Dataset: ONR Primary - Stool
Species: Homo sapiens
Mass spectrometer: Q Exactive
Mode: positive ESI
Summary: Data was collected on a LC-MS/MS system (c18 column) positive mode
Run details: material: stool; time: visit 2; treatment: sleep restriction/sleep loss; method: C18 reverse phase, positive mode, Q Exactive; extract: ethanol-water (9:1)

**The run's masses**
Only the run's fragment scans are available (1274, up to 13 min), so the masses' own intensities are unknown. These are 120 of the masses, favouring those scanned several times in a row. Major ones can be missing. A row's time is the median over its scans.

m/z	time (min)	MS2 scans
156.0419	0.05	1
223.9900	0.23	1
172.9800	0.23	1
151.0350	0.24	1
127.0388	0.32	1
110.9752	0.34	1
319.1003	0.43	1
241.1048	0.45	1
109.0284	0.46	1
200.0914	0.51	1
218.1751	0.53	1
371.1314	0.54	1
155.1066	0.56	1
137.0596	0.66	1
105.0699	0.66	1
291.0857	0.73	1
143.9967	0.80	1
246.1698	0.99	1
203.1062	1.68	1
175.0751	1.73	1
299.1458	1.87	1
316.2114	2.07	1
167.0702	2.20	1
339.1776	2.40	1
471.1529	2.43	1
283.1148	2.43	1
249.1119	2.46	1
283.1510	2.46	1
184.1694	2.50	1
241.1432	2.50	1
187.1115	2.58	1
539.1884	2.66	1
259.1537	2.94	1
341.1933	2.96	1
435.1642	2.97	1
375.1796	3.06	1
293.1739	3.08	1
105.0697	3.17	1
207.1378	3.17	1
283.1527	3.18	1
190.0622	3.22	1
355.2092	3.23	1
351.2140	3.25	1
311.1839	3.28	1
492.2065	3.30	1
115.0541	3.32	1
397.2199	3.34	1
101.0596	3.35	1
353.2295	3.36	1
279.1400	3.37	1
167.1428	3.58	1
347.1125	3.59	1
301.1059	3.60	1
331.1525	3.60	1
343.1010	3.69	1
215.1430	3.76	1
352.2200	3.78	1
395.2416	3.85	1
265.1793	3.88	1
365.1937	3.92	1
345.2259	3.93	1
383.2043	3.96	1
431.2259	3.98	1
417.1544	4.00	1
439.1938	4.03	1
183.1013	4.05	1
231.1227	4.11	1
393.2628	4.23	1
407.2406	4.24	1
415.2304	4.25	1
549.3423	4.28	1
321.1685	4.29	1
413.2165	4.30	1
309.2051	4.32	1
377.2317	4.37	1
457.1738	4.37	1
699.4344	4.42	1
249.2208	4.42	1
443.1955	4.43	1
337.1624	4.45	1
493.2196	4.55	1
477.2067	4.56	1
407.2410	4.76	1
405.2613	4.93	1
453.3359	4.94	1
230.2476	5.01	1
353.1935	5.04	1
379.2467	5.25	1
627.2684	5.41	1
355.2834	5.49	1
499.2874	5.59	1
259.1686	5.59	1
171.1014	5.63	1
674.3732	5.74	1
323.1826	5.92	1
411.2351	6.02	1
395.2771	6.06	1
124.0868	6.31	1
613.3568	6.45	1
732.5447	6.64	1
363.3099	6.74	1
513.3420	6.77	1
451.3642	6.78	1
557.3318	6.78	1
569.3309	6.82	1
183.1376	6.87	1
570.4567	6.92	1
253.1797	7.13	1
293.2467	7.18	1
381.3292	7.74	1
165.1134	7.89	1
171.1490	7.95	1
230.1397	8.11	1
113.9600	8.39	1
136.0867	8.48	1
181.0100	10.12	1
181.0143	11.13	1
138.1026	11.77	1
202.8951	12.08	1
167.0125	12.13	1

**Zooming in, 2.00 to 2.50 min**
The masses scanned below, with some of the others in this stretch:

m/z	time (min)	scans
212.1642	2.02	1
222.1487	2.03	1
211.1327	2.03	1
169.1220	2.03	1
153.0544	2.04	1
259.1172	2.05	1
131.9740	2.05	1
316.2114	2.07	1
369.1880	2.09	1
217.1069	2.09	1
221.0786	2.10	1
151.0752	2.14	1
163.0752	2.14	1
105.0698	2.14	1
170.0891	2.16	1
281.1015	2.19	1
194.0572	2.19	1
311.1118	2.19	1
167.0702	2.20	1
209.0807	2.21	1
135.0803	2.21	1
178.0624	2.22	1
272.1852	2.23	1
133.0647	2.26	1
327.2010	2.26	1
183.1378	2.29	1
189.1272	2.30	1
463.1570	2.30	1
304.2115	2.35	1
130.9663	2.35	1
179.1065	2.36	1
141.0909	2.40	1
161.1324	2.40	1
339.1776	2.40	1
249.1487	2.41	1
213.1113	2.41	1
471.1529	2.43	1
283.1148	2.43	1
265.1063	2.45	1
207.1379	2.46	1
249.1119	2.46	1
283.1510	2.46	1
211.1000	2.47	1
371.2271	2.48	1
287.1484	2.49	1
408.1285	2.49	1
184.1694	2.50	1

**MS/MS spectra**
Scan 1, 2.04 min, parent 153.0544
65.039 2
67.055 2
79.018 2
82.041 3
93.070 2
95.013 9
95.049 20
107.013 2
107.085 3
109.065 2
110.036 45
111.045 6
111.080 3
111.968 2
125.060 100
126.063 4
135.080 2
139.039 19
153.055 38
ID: Peaks explained: 139.039 C7H7O3+, 125.060 C7H9O2+, 95.049 C6H7O+. Composition C8H9O3+; not identified further. Estimated probability 1.00.

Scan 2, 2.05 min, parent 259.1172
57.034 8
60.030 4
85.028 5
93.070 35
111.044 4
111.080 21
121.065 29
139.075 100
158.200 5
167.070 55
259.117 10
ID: Fragments: 167.070 C9H11O3+, 139.075 C8H11O2+, 93.070 C7H9+. Likely formula C12H18O6 ([M+H]+, ion C12H19O6+). Estimated probability 0.70.

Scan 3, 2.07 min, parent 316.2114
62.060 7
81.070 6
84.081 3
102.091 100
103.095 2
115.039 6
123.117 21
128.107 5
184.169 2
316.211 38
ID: Fragments: 128.107 C7H14NO+, 123.117 C9H15+, 115.039 C5H7O3+, 102.091 C5H12NO+, 81.070 C6H9+, 62.060 C2H8NO+. Likely formula C16H29NO5 ([M+H]+, ion C16H30NO5+). Estimated probability 0.91. Class: Fatty Acyls.
Structure candidates for C16H29NO5 [M+H]+, most likely first:
  COC(=O)CCC(=O)OCCN1C(C)(C)CC(O)CC1(C)C 0.11
  CC1(C)CC(OC(=O)CCCC(=O)O)CC(C)(C)N1CCO (in silico) 0.03
  COC(=O)CCC(=O)OC1CC(C)(C)N(CCO)C(C)(C)C1 (in silico) 0.03
  none of these 0.83

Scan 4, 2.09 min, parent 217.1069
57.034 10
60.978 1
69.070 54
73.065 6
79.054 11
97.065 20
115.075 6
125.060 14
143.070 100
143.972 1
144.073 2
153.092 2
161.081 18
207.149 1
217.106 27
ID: Assigned ions: 161.081 C7H13O4+, 143.070 C7H11O3+, 97.065 C6H9O+, 69.070 C5H9+. Tentative composition C10H17O5+. Estimated probability 0.59.

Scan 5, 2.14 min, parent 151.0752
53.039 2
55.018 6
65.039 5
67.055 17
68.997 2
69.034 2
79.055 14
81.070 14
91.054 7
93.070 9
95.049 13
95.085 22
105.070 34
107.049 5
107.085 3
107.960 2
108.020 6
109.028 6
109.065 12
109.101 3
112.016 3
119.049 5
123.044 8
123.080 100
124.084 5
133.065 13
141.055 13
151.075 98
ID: Peaks explained: 123.080 C8H11O+, 105.070 C8H9+, 95.085 C7H11+, 67.055 C5H7+. Composition C9H11O2+; not identified further. Estimated probability 1.00.

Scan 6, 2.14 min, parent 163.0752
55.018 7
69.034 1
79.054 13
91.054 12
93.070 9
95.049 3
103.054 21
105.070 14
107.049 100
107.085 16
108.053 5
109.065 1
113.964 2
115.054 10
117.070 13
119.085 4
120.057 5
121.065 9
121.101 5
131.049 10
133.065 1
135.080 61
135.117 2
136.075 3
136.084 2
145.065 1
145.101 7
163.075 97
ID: Composition C10H11O2+; not identified further. Estimated probability 1.00.

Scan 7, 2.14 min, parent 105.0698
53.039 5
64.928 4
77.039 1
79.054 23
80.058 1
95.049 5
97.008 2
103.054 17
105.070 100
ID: Fragment formulas: 79.054 C6H7+, 53.039 C4H5+. Composition C8H9+; not identified further. Estimated probability 1.00.

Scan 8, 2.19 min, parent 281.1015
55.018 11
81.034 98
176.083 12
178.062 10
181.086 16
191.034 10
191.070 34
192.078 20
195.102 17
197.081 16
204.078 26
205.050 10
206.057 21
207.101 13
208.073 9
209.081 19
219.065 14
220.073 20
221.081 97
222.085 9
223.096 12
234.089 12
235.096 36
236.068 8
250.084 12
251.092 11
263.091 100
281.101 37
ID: Assigned product ions: 263.091 C14H15O5+, 81.034 C5H5O+. Composition C14H17O6+; not identified further. Estimated probability 0.99.

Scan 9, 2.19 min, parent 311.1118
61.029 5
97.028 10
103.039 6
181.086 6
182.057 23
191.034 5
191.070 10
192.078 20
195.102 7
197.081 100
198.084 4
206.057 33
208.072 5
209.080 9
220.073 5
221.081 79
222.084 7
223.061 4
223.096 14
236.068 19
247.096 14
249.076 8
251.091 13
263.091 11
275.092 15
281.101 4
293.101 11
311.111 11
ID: Fragments: 275.092 C15H15O5+, 221.081 C12H13O4+, 197.081 C10H13O4+. Composition C15H19O7+; not identified further. Estimated probability 0.99.

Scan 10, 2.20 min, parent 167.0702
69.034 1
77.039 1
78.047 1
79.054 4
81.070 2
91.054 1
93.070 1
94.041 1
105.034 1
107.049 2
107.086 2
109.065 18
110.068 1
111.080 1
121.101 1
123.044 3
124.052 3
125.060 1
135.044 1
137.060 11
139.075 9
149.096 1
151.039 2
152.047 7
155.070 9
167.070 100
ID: Fragments: 137.060 C8H9O2+, 109.065 C7H9O+. Composition C9H11O3+; not identified further. Estimated probability 1.00.

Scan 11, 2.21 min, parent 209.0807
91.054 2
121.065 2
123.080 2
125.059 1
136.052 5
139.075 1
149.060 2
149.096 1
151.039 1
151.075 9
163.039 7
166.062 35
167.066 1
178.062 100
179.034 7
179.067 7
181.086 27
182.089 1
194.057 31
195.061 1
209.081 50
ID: Fragment formulas: 181.086 C10H13O3+, 179.034 C9H7O4+, 163.039 C9H7O3+, 151.075 C9H11O2+. Composition C11H13O4+; not identified further. Estimated probability 0.99.

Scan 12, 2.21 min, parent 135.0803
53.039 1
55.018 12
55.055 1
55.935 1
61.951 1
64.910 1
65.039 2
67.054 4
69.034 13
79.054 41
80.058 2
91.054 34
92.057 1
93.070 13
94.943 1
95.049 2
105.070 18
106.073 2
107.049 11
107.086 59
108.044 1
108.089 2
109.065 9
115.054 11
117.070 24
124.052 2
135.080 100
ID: Fragments: 117.070 C9H9+, 107.086 C8H11+, 105.070 C8H9+, 93.070 C7H9+, 91.054 C7H7+, 79.054 C6H7+. Composition C9H11O+; not identified further. Estimated probability 1.00.

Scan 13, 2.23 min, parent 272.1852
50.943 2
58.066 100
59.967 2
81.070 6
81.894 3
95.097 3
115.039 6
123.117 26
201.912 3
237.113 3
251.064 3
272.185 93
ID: Fragments: 123.117 C9H15+, 81.070 C6H9+, 58.066 C3H8N+. Likely formula C14H25NO4 ([M+H]+, ion C14H26NO4+). Estimated probability 0.96. Class: Fatty Acyls.
Structure candidates for C14H25NO4 [M+H]+, most likely first:
  COC(=O)CCC(=O)OC1CC(C)(C)NC(C)(C)C1 0.25
  CC1(C)CC(OC(=O)CCCC(=O)O)CC(C)(C)N1 0.23
  CC(CC(=O)OC1CC(C)(C)NC(C)(C)C1)C(=O)O 0.04
  none of these 0.48

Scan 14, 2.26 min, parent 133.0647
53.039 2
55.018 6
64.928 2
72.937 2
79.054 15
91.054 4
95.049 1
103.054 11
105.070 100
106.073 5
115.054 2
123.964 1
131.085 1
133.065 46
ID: Peaks explained: 105.070 C8H9+, 79.054 C6H7+. Composition C9H9O+; not identified further. Estimated probability 1.00.

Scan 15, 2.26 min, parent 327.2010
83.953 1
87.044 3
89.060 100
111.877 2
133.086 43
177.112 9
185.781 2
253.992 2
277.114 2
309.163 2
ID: Fragment formulas: 177.112 C8H17O4+, 133.086 C6H13O3+, 89.060 C4H9O2+. [M+H]+ of C14H30O8: heptaethylene glycol, OCCOCCOCCOCCOCCOCCOCCO. Estimated probability 0.97.
Structure candidates for C14H30O8 [M+H]+, most likely first:
  heptaethylene glycol, OCCOCCOCCOCCOCCOCCOCCO 0.97
  none of these 0.03

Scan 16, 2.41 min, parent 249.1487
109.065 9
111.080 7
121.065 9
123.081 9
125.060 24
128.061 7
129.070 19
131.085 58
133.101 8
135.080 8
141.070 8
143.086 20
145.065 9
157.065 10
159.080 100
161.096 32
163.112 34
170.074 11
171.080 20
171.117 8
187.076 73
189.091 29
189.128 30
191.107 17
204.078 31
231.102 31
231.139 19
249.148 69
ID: Composition C15H21O3+; not identified further. This scan alone may not settle the call. Estimated probability 0.93.

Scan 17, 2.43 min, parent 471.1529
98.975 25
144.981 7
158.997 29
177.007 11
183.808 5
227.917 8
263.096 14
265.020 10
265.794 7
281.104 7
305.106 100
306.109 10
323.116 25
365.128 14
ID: Probably not a sample metabolite as such: iron adduct ion, FeC18H31N4O7+. Estimated probability 0.54.

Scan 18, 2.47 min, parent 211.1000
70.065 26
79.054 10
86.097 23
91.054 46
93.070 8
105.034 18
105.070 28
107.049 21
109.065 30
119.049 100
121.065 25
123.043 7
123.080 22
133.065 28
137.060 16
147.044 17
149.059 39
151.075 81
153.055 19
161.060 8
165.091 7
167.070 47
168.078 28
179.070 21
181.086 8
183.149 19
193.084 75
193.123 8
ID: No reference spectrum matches. No formula scored well. Small ions: 105.070 C8H9+, 93.070 C7H9+, 91.054 C7H7+, 79.054 C6H7+, 70.065 C4H8N+. Often a marker: 91.054 (benzyl or tropylium), 70.065 (proline immonium); isomers are possible.

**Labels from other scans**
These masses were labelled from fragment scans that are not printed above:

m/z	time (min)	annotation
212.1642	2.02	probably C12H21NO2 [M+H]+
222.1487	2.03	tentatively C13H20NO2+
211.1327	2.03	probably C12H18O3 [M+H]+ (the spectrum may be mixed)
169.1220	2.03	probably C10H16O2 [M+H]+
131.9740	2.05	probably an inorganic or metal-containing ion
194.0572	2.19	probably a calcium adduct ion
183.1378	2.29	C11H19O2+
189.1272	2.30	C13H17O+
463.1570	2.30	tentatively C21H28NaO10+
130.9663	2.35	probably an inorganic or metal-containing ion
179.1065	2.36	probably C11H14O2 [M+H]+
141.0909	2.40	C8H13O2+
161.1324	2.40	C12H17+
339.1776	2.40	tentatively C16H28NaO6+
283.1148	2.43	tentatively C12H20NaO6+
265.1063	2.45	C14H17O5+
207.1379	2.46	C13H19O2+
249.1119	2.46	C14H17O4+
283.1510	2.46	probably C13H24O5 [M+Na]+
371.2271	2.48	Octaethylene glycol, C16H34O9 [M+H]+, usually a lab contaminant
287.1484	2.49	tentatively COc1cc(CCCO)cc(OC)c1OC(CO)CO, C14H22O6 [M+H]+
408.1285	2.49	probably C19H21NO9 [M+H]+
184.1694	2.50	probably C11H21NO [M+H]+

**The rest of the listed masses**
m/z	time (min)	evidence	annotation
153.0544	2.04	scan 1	C8H9O3+
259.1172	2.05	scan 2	probably C12H18O6 [M+H]+
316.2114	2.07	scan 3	probably C16H29NO5 [M+H]+
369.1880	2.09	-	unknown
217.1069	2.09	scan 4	tentatively C10H17O5+
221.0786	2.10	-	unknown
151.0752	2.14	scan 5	C9H11O2+
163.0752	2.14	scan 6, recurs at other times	C10H11O2+ (perhaps background, or a peak's tail)
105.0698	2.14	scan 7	C8H9+
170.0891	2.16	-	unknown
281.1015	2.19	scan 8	C14H17O6+
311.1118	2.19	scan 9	C15H19O7+
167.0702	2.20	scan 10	C9H11O3+
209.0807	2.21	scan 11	C11H13O4+
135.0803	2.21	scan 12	C9H11O+
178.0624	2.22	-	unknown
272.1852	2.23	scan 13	probably C14H25NO4 [M+H]+
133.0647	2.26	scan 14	C9H9O+
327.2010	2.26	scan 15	heptaethylene glycol, C14H30O8 [M+H]+, usually a lab contaminant
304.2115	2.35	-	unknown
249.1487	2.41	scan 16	probably C15H21O3+
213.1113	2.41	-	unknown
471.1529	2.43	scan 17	probably an iron adduct ion
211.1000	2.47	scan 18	unknown